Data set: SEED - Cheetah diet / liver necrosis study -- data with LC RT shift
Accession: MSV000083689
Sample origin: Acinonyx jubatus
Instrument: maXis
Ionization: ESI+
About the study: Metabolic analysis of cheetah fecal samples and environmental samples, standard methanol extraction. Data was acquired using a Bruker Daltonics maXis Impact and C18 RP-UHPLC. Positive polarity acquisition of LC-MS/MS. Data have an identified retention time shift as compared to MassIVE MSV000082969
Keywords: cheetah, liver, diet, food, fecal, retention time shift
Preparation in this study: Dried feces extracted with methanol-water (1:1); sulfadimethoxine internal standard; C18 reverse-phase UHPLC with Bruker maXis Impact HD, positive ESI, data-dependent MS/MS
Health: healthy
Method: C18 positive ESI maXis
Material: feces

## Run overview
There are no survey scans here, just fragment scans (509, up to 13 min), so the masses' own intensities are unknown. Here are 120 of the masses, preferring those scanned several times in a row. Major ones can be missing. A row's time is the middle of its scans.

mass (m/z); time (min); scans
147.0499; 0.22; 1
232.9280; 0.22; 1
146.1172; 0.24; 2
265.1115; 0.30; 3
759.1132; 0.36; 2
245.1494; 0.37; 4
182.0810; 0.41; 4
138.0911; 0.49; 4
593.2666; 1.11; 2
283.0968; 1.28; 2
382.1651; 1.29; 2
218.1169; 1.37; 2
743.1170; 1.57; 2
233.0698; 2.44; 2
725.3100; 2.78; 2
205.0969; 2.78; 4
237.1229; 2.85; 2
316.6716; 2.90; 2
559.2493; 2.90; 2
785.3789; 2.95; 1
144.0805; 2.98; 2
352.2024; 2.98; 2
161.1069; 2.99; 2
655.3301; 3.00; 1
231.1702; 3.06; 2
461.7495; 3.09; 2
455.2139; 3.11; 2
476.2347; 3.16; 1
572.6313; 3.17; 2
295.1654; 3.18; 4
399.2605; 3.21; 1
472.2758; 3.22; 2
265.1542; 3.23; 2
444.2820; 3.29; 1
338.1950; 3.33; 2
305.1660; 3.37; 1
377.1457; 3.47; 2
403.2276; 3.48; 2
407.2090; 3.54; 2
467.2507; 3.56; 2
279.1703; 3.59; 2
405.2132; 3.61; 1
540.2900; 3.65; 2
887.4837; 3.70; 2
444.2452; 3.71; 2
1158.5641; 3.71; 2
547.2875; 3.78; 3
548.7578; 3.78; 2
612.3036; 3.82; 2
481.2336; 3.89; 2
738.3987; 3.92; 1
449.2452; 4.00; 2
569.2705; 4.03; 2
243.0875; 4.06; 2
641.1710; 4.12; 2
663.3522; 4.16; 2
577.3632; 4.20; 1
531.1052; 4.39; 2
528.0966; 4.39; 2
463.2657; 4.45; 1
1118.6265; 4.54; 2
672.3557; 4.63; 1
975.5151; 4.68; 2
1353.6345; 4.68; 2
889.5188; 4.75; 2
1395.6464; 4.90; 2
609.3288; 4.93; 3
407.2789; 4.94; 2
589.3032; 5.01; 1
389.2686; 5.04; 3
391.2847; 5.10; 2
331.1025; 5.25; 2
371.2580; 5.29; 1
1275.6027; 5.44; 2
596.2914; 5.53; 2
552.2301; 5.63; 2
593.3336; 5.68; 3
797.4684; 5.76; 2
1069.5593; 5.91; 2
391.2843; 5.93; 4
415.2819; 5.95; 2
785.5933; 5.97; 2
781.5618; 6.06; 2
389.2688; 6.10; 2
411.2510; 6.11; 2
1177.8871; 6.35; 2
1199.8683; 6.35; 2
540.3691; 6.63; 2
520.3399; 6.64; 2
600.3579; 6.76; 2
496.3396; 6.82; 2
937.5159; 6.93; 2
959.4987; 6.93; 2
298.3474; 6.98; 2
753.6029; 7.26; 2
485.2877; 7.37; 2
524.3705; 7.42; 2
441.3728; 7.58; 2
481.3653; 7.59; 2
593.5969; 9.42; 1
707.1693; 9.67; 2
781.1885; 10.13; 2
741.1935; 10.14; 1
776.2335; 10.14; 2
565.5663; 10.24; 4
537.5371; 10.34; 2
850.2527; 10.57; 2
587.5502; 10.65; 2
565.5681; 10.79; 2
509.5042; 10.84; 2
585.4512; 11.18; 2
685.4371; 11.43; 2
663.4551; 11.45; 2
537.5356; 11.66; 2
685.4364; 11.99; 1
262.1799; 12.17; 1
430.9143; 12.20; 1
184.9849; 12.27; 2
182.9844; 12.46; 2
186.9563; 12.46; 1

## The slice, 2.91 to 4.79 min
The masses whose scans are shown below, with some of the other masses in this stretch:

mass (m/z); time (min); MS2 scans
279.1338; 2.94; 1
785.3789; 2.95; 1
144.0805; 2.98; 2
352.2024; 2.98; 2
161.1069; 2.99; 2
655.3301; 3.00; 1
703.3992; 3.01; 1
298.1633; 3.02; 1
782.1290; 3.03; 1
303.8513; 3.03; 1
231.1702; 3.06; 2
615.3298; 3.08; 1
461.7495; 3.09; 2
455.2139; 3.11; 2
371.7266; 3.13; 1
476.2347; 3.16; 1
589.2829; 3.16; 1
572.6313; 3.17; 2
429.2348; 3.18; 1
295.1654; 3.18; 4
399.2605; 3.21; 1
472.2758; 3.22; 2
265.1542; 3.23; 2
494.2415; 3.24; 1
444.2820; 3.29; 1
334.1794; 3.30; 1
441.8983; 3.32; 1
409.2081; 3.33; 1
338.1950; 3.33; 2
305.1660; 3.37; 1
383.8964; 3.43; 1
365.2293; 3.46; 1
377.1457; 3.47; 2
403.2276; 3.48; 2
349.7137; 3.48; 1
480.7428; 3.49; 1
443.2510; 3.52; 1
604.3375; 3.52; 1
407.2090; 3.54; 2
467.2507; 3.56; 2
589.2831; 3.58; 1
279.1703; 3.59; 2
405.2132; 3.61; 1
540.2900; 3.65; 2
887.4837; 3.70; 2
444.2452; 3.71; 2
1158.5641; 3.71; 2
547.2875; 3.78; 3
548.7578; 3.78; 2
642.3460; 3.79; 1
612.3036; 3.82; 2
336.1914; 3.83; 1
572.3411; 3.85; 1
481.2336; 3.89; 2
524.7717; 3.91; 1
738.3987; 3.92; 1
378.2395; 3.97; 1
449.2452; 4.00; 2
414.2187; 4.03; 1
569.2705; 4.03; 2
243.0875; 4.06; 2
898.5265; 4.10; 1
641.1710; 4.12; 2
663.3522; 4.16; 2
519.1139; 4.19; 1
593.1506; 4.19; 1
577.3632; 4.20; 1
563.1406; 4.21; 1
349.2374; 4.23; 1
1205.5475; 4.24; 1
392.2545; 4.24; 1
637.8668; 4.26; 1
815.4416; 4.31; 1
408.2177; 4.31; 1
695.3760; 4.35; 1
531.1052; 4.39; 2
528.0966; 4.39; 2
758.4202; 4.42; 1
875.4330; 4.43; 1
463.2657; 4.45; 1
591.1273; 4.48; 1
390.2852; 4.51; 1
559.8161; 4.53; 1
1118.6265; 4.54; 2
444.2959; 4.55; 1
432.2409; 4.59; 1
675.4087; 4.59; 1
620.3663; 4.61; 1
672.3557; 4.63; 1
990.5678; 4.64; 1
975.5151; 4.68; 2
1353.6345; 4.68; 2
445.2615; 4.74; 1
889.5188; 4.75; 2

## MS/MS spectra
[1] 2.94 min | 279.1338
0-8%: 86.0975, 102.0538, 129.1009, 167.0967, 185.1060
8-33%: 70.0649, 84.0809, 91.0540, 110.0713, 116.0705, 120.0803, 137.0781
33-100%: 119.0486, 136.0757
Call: Likely formula C14H18N2O4 ([M+H]+, ion C14H19N2O4+). Likely class: Carboxylic acids and derivatives.
Annotated peaks:
m/z 70.0649 C4H8N+
m/z 84.0809 C5H10N+
m/z 91.0540 C7H7+
m/z 102.0538 C4H8NO2+
m/z 116.0705 C5H10NO2+
m/z 119.0486 C8H7O+
m/z 120.0803 C8H10N+
m/z 136.0757 C8H10NO+
Possible structures for C14H18N2O4 [M+H]+ (probability):
tyrosyl-proline, NC(Cc1ccc(O)cc1)C(=O)N1CCCC1C(=O)O 19%
other 81%

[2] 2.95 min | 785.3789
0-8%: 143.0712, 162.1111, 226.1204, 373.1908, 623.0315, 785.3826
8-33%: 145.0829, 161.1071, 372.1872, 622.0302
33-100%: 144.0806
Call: Low-mass fragments fit 161.1071 C10H13N2+, 144.0806 C10H10N+.

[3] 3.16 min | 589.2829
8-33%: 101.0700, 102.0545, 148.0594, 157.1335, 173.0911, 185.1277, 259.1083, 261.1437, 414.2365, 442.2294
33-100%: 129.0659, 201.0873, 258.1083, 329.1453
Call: Likely formula C24H40N6O11 ([M+H]+, ion C24H41N6O11+). Likely class: Carboxylic acids and derivatives.
Annotated peaks:
m/z 101.0700 C4H9N2O+
m/z 102.0545 C4H8NO2+
m/z 129.0659 C5H9N2O2+
m/z 148.0594 C5H10NO4+
m/z 157.1335 C8H17N2O+
m/z 173.0911 C7H13N2O3+
m/z 185.1277 C9H17N2O2+
m/z 258.1083 C10H16N3O5+
m/z 259.1083 C14H15N2O3+
m/z 261.1437 C11H21N2O5+
m/z 329.1453 C13H21N4O6+
m/z 442.2294 C19H32N5O7+

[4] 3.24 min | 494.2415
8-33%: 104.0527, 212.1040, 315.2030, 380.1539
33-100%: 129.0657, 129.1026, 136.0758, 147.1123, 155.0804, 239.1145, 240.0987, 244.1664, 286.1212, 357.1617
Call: Low-mass fragments fit 147.1123 C6H15N2O2+, 136.0758 C8H10NO+, 129.1026 C6H13N2O+, 129.0657 C5H9N2O2+.

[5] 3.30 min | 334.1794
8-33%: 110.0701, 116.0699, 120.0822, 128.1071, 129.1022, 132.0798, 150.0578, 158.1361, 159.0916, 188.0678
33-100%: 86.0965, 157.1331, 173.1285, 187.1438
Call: Likely formula C14H27N3O4S ([M+H]+, ion C14H28N3O4S+).
Annotated peaks:
m/z 86.0965 C5H12N+
m/z 116.0699 C5H10NO2+
m/z 128.1071 C7H14NO+
m/z 129.1022 C6H13N2O+
m/z 132.0798 C9H10N+
m/z 150.0578 C5H12NO2S+
m/z 157.1331 C8H17N2O+
m/z 159.0916 C10H11N2+
m/z 173.1285 C8H17N2O2+
m/z 187.1438 C9H19N2O2+

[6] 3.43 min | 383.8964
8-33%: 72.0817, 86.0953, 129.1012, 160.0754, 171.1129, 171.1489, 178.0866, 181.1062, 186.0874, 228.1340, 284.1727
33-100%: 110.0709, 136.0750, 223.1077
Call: Low-mass fragments fit 171.1489 C9H19N2O+, 171.1129 C8H15N2O2+, 110.0709 C5H8N3+.

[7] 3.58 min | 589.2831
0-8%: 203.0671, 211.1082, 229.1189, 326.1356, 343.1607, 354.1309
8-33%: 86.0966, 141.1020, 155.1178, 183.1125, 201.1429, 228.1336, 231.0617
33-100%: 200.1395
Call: Likely formula C24H40N6O11 ([M+H]+, ion C24H41N6O11+). Likely class: Carboxylic acids and derivatives.
Annotated peaks:
m/z 86.0966 C5H12N+
m/z 141.1020 C7H13N2O+
m/z 155.1178 C8H15N2O+
m/z 183.1125 C9H15N2O2+
m/z 200.1395 C9H18N3O2+
m/z 203.0671 C8H7N6O+
m/z 211.1082 C10H15N2O3+
m/z 228.1336 C10H18N3O3+
m/z 343.1607 C14H23N4O6+
Possible structures for C24H40N6O11 [M+H]+ (probability):
CCC(C)C(NC(=O)C(N)CC(N)=O)C(=O)NC(CC(=O)O)C(=O)NC(CC(=O)O)C(=O)NC(CC(C)C)C(=O)O (in silico) 6%
CC(C)CC(NC(=O)C(CC(=O)O)NC(=O)C(CC(=O)O)NC(=O)C(CC(C)C)NC(=O)C(N)CC(N)=O)C(=O)O (in silico) 4%
other 90%

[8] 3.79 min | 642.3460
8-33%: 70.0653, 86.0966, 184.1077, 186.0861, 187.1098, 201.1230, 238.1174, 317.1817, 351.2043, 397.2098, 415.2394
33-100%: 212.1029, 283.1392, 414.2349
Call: Likely formula C28H47N7O10 ([M+H]+, ion C28H48N7O10+).
Annotated peaks:
m/z 70.0653 C4H8N+
m/z 86.0966 C5H12N+
m/z 184.1077 C8H14N3O2+
m/z 187.1098 C11H13N3+•
m/z 201.1230 C9H17N2O3+
m/z 212.1029 C9H14N3O3+
m/z 317.1817 C13H25N4O5+
m/z 397.2098 C20H31NO7+•
m/z 414.2349 C18H32N5O6+

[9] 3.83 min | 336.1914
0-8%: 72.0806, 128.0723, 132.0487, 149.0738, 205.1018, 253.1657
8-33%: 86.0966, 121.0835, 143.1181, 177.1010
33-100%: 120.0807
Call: Likely formula C17H25N3O4 ([M+H]+, ion C17H26N3O4+).
Annotated peaks:
m/z 86.0966 C5H12N+
m/z 120.0807 C8H10N+
m/z 143.1181 C7H15N2O+
m/z 177.1010 C10H13N2O+
Possible structures for C17H25N3O4 [M+H]+ (probability):
Gly-Phe-Leu, CC(C)CC(NC(=O)C(Cc1ccccc1)NC(=O)CN)C(=O)O 20%
Gly-Phe-Ile, CCC(C)C(NC(=O)C(Cc1ccccc1)NC(=O)CN)C(=O)O 6%
Phe-Gly-Leu, CC(C)CC(NC(=O)CNC(=O)C(N)Cc1ccccc1)C(=O)O 3%
other 71%

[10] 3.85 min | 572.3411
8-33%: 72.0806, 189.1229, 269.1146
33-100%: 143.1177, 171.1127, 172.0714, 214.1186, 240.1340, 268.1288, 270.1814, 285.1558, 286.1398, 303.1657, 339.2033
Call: Likely formula C25H45N7O8 ([M+H]+, ion C25H46N7O8+). Likely class: Carboxylic acids and derivatives.
Annotated peaks:
m/z 72.0806 C4H10N+
m/z 143.1177 C7H15N2O+
m/z 171.1127 C8H15N2O2+
m/z 172.0714 C6H10N3O3+
m/z 189.1229 C8H17N2O3+
m/z 214.1186 C9H16N3O3+
m/z 240.1340 C11H18N3O3+
m/z 268.1288 C12H18N3O4+
m/z 269.1146 C13H13N6O+
m/z 270.1814 C13H24N3O3+
m/z 285.1558 C12H21N4O4+
m/z 303.1657 C12H23N4O5+

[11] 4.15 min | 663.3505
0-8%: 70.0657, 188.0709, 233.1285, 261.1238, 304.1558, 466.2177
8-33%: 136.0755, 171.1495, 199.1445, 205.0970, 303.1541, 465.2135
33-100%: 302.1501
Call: [M+H]+ of C35H46N6O7; probably Tynorphin, CC(C)C(N)C(=O)NC(C(=O)NC(Cc1ccc(O)cc1)C(=O)N1CCCC1C(=O)NC(Cc1c[nH]c2ccccc12)C(=O)O)C(C)C or a near isomer. Likely class: Polypeptides.
Annotated peaks:
m/z 70.0657 C4H8N+
m/z 136.0755 C8H10NO+
m/z 171.1495 C9H19N2O+
m/z 188.0709 C11H10NO2+
m/z 199.1445 C10H19N2O2+
m/z 205.0970 C11H13N2O2+
m/z 233.1285 C13H17N2O2+
m/z 261.1238 C14H17N2O3+
m/z 302.1501 C16H20N3O3+
m/z 465.2135 C25H29N4O5+

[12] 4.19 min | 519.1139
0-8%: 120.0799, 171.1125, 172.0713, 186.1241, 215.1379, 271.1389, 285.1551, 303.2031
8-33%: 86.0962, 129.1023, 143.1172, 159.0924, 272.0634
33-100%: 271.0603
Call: Likely formula C24H22O13 ([M+H]+, ion C24H23O13+). This scan alone may not settle the call.
Annotated peaks:
m/z 271.0603 C15H11O5+
Possible structures (probability):
Pelargonidin 3-O-(6-O-malonyl-glucoside), O=C(O)CC(=O)OCC1OC(Oc2cc3c(O)cc(O)cc3[o+]c2-c2ccc(O)cc2)C(O)C(O)C1O as [M]+ 4%
Malonylgenistin, O=C(O)CC(=O)OCC1OC(Oc2cc(O)c3c(=O)c(-c4ccc(O)cc4)coc3c2)C(O)C(O)C1O as [M+H]+ 4%
O=C(O)CC(=O)OCC1OC(Oc2ccc3occ(-c4ccc(O)cc4)c(=O)c3c2O)C(O)C(O)C1O as [M+H]+ 4%
other 88%

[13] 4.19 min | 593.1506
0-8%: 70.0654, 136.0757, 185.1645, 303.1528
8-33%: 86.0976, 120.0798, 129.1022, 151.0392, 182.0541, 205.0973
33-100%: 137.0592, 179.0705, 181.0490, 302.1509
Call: Low-mass fragments fit 136.0757 C8H10NO+, 129.1022 C6H13N2O+, 70.0654 C4H8N+.

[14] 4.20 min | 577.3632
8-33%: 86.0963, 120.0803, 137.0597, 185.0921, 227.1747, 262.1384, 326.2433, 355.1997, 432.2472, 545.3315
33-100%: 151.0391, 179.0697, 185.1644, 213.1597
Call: Low-mass fragments fit 137.0597 C8H9O2+, 120.0803 C8H10N+, 86.0963 C5H12N+.

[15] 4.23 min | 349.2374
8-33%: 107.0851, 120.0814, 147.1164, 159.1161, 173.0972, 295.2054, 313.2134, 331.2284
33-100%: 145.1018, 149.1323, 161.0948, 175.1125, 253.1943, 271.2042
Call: Precursor loses 3 H2O to 295.2054. Low-mass fragments fit 159.1161 C12H15+, 149.1323 C11H17+, 147.1164 C11H15+, 107.0851 C8H11+.

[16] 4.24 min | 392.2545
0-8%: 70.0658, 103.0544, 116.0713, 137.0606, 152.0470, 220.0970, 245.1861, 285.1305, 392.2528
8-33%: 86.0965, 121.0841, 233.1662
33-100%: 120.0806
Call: Tentatively Phe-Leu-Ile, CCC(C)C(NC(=O)C(CC(C)C)NC(=O)C(N)Cc1ccccc1)C(=O)O or a related isomer (C21H33N3O4, [M+H]+). Likely class: Polypeptides.
Annotated peaks:
m/z 86.0965 C5H12N+
m/z 103.0544 C8H7+
m/z 116.0713 C5H10NO2+
m/z 120.0806 C8H10N+
m/z 392.2528 C21H34N3O4+ (precursor)

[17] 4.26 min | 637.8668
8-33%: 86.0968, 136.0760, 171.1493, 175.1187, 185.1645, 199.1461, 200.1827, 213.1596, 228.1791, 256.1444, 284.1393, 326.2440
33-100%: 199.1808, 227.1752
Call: Low-mass fragments fit 171.1493 C9H19N2O+, 86.0968 C5H12N+.

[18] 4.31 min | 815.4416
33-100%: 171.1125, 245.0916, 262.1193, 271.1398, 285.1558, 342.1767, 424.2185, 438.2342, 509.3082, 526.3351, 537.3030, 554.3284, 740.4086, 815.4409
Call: Likely formula C38H58N10O10 ([M+H]+, ion C38H59N10O10+). Likely class: Polypeptides.
Annotated peaks:
m/z 171.1125 C8H15N2O2+
m/z 245.0916 C13H13N2O3+
m/z 262.1193 C15H18O4+•
m/z 271.1398 C11H19N4O4+
m/z 342.1767 C14H24N5O5+
m/z 554.3284 C25H44N7O7+
m/z 740.4086 C36H54N9O8+ (loss of C2H5NO2)
m/z 815.4409 C38H59N10O10+ (precursor)

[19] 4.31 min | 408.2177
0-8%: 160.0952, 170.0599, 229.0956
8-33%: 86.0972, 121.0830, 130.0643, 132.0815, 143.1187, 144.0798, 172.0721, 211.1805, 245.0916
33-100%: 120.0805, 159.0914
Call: Low-mass fragments fit 159.0914 C10H11N2+, 120.0805 C8H10N+.

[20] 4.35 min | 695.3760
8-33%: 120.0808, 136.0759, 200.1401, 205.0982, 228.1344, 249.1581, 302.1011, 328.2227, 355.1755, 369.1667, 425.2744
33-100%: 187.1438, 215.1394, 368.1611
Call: Ion formula probably C36H51N6O8+.
Annotated peaks:
m/z 120.0808 C8H10N+
m/z 136.0759 C8H10NO+
m/z 187.1438 C9H19N2O2+
m/z 215.1394 C10H19N2O3+
m/z 228.1344 C10H18N3O3+
m/z 249.1581 C12H19N5O+•
m/z 302.1011 C16H16NO5+
m/z 328.2227 C16H30N3O4+
m/z 369.1667 C18H21N6O3+
m/z 425.2744 C21H37N4O5+

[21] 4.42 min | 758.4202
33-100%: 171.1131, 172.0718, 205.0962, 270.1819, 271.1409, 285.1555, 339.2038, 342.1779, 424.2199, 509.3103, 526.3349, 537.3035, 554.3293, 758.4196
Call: Likely formula C36H55N9O9 ([M+H]+, ion C36H56N9O9+). Likely class: Polypeptides.
Annotated peaks:
m/z 171.1131 C8H15N2O2+
m/z 172.0718 C6H10N3O3+
m/z 205.0962 C11H13N2O2+
m/z 271.1409 C12H15N8+
m/z 285.1555 C12H21N4O4+
m/z 339.2038 C17H23N8+
m/z 342.1779 C15H20N9O+
m/z 526.3349 C24H44N7O6+
m/z 554.3293 C25H44N7O7+
m/z 758.4196 C36H56N9O9+ (precursor)

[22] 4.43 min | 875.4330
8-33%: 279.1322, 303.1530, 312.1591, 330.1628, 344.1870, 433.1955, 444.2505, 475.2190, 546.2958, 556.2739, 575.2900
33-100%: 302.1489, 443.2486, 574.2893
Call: Ion formula probably C41H63N8O11S+.
Annotated peaks:
m/z 279.1322 C12H17N5O3+•
m/z 330.1628 C18H24N3OS+
m/z 344.1870 C21H22N5+

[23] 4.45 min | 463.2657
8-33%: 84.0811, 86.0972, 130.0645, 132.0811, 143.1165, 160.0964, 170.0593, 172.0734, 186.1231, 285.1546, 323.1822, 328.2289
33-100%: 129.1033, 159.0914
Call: Low-mass fragments fit 159.0914 C10H11N2+, 132.0811 C9H10N+, 130.0645 C9H8N+, 84.0811 C5H10N+.

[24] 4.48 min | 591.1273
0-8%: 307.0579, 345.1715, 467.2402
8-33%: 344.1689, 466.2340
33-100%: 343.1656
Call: Composition C32H24NaO10+; not identified further. This scan alone may not settle the call. Much of the strong signal is not assigned to this ion.

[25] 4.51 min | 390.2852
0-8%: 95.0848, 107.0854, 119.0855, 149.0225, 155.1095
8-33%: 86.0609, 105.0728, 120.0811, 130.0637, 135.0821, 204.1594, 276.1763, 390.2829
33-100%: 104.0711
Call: Ion formula probably C20H40NO6+. This ion alone may not settle the call.
Annotated peaks:
m/z 86.0609 C4H8NO+
m/z 95.0848 C7H11+
m/z 104.0711 C4H10NO2+
m/z 107.0854 C8H11+
m/z 119.0855 C9H11+
m/z 120.0811 C8H10N+
m/z 149.0225 C8H5O3+
m/z 204.1594 C10H22NO3+
m/z 390.2829 C20H40NO6+ (precursor)

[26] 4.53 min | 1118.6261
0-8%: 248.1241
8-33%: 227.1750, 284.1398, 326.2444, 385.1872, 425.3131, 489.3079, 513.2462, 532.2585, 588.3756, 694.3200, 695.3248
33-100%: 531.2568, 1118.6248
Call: Ion formula probably C56H84N11O13+. Much of the strong signal is not assigned to this ion.

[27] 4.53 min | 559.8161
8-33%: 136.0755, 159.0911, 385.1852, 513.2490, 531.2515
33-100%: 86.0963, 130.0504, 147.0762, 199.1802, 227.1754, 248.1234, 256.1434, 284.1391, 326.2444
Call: Low-mass fragments fit 159.0911 C10H11N2+, 147.0762 C5H11N2O3+, 136.0755 C8H10NO+, 86.0963 C5H12N+.

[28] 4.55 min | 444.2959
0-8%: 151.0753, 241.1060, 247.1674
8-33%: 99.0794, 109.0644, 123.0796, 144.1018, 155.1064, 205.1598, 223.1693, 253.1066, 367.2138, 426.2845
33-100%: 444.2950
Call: Ion formula probably C23H42NO7+.
Annotated peaks:
m/z 99.0794 C6H11O+
m/z 109.0644 C7H9O+
m/z 123.0796 C8H11O+
m/z 144.1018 C7H14NO2+
m/z 151.0753 C9H11O2+
m/z 155.1064 C9H15O2+
m/z 223.1693 C14H23O2+
m/z 241.1060 C12H17O5+
m/z 426.2845 C23H40NO6+ (loss of H2O)
m/z 444.2950 C23H42NO7+ (precursor)

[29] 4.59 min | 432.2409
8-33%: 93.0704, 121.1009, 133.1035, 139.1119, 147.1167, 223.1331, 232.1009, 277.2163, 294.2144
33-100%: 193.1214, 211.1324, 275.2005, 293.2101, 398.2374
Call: Ion formula probably C21H38NO6S+.
Annotated peaks:
m/z 93.0704 C7H9+
m/z 121.1009 C9H13+
m/z 133.1035 C7H17S+
m/z 139.1119 C9H15O+
m/z 147.1167 C11H15+
m/z 193.1214 C12H17O2+
m/z 211.1324 C12H19O3+
m/z 223.1331 C13H19O3+
m/z 275.2005 C18H27O2+
m/z 277.2163 C18H29O2+
m/z 293.2101 C18H29O3+

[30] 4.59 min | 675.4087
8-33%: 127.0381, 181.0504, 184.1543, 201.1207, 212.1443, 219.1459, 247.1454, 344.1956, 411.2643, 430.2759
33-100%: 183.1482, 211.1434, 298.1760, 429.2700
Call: No confident match or formula.

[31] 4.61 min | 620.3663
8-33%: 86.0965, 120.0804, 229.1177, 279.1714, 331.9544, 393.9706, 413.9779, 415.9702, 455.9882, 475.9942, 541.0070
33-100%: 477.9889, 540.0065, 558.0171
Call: Likely formula C31H49N5O8 ([M+H]+, ion C31H50N5O8+). Much of the strong signal is not assigned to this ion.

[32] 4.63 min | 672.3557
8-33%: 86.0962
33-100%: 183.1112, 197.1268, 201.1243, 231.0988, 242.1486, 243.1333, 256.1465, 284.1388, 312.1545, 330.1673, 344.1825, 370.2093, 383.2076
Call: Low-mass fragments fit 86.0962 C5H12N+.

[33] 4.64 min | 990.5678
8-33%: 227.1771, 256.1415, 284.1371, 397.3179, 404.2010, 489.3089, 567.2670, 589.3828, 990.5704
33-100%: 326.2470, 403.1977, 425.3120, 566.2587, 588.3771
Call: Ion formula probably C51H76N9O11+.
Annotated peaks:
m/z 256.1415 C12H20N2O4+•
m/z 284.1371 C12H14N9+
m/z 326.2470 C22H32NO+
m/z 990.5704 C51H76N9O11+ (precursor)

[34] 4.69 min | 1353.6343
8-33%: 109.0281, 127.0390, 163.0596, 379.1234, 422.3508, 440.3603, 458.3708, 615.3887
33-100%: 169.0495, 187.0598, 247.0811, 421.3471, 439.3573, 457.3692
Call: Ion formula probably C63H101O31+. Likely class: Organooxygen compounds.
Annotated peaks:
m/z 109.0281 C6H5O2+
m/z 127.0390 C6H7O3+
m/z 163.0596 C6H11O5+
m/z 169.0495 C8H9O4+
m/z 187.0598 C8H11O5+
m/z 247.0811 C10H15O7+
m/z 379.1234 C15H23O11+
m/z 421.3471 C30H45O+
m/z 439.3573 C30H47O2+

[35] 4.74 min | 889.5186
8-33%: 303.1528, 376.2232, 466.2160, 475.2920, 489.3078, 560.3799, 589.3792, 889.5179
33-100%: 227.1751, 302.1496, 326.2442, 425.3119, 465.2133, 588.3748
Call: Tentatively CC(C)CC(N)C(=O)NC(CC(C)C)C(=O)NC(C(=O)NC(C(=O)NC(Cc1ccc(O)cc1)C(=O)N1CCCC1C(=O)NC(Cc1c[nH]c2ccccc12)C(=O)O)C(C)C)C(C)C or a related isomer (C47H68N8O9, [M+H]+). Likely class: Polypeptides.
Annotated peaks:
m/z 227.1751 C12H23N2O2+
m/z 302.1496 C16H20N3O3+
m/z 326.2442 C17H32N3O3+
m/z 588.3748 C31H50N5O6+
m/z 889.5179 C47H69N8O9+ (precursor)

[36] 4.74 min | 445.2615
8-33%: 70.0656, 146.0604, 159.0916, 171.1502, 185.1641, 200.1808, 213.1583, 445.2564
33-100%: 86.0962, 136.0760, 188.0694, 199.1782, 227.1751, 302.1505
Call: Low-mass fragments fit 159.0916 C10H11N2+, 86.0962 C5H12N+.

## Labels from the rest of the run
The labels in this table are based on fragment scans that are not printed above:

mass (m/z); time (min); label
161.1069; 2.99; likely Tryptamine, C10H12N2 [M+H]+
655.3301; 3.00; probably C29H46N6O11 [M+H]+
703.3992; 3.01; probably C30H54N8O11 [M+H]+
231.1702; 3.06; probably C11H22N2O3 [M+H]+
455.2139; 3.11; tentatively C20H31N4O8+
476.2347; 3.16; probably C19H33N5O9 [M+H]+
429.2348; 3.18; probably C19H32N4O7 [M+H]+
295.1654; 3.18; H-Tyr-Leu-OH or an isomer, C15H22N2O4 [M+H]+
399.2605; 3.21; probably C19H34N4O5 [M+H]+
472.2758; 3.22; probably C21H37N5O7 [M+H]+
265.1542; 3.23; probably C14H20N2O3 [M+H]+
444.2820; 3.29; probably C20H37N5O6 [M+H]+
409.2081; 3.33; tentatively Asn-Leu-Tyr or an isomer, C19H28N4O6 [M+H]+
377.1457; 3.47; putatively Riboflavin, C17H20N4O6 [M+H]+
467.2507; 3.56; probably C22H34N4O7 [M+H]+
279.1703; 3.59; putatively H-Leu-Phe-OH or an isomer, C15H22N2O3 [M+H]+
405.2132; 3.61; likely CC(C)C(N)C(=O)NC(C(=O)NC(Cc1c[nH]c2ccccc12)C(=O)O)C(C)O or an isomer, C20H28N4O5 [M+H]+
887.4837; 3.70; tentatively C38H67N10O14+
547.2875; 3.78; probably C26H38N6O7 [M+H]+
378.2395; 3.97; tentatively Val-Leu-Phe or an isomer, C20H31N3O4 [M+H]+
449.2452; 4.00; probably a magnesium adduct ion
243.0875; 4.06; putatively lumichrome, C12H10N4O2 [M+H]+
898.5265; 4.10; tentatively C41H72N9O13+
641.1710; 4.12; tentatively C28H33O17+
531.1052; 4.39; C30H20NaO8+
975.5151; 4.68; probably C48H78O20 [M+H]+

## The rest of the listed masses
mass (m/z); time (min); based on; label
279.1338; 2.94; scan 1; probably C14H18N2O4 [M+H]+
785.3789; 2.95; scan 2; unknown
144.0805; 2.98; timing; probably [M+H-NH3]+ of the molecule that gives 161.1069 (likely Tryptamine)
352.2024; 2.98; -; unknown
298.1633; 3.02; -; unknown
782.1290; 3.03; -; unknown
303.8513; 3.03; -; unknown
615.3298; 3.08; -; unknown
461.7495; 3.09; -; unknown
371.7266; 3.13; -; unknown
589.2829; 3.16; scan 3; probably C24H40N6O11 [M+H]+
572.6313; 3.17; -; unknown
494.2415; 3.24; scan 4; unknown
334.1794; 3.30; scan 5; probably C14H27N3O4S [M+H]+
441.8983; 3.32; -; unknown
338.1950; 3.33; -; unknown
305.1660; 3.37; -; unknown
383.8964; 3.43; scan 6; unknown
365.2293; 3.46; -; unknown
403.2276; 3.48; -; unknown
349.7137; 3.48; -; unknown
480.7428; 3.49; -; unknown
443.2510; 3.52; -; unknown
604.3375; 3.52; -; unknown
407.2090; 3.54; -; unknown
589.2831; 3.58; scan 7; probably C24H40N6O11 [M+H]+
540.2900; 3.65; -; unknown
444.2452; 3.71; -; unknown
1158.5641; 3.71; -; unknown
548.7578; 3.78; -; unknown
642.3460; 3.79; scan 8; probably C28H47N7O10 [M+H]+
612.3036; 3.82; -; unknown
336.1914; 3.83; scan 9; probably C17H25N3O4 [M+H]+
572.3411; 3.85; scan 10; probably C25H45N7O8 [M+H]+
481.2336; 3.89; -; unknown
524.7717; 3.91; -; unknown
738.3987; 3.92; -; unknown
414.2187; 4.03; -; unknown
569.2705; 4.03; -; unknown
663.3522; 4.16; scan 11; likely Tynorphin or an isomer, C35H46N6O7 [M+H]+
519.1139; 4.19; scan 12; probably C24H22O13 [M+H]+
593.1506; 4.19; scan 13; unknown
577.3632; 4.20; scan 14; unknown
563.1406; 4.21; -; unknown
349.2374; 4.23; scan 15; unknown
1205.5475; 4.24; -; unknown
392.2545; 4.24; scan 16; tentatively Phe-Leu-Ile or an isomer, C21H33N3O4 [M+H]+
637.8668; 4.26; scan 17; unknown
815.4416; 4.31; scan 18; probably C38H58N10O10 [M+H]+
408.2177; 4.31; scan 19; unknown
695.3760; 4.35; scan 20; tentatively C36H51N6O8+
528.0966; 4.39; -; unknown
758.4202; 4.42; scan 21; probably C36H55N9O9 [M+H]+
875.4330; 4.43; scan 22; tentatively C41H63N8O11S+
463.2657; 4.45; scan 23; unknown
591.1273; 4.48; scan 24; probably C32H24NaO10+ (the spectrum may be mixed)
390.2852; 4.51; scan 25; tentatively C20H40NO6+
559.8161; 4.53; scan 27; unknown
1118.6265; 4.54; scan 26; tentatively C56H84N11O13+ (the spectrum may be mixed)
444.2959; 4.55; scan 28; tentatively C23H42NO7+
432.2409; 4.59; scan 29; tentatively C21H38NO6S+
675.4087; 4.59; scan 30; unknown
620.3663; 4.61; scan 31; probably C31H49N5O8 [M+H]+ (the spectrum may be mixed)
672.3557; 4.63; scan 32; unknown
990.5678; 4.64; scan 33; tentatively C51H76N9O11+
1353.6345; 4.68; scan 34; tentatively C63H101O31+
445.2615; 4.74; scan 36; unknown
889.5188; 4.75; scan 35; tentatively CC(C)CC(N)C(=O)NC(CC(C)C)C(=O)NC(C(=O)NC(C(=O)NC(Cc1ccc(O)cc1)C(=O)N1CCCC1C(=O)NC(Cc1c[nH]c2ccccc12)C(=O)O)C(C)C)C(C)C or an isomer, C47H68N8O9 [M+H]+

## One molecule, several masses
- At 2.99 min, 2 masses probably come from one molecule, likely Tryptamine (C10H12N2): 161.1069 [M+H]+ and 144.0805 [M+H-NH3]+.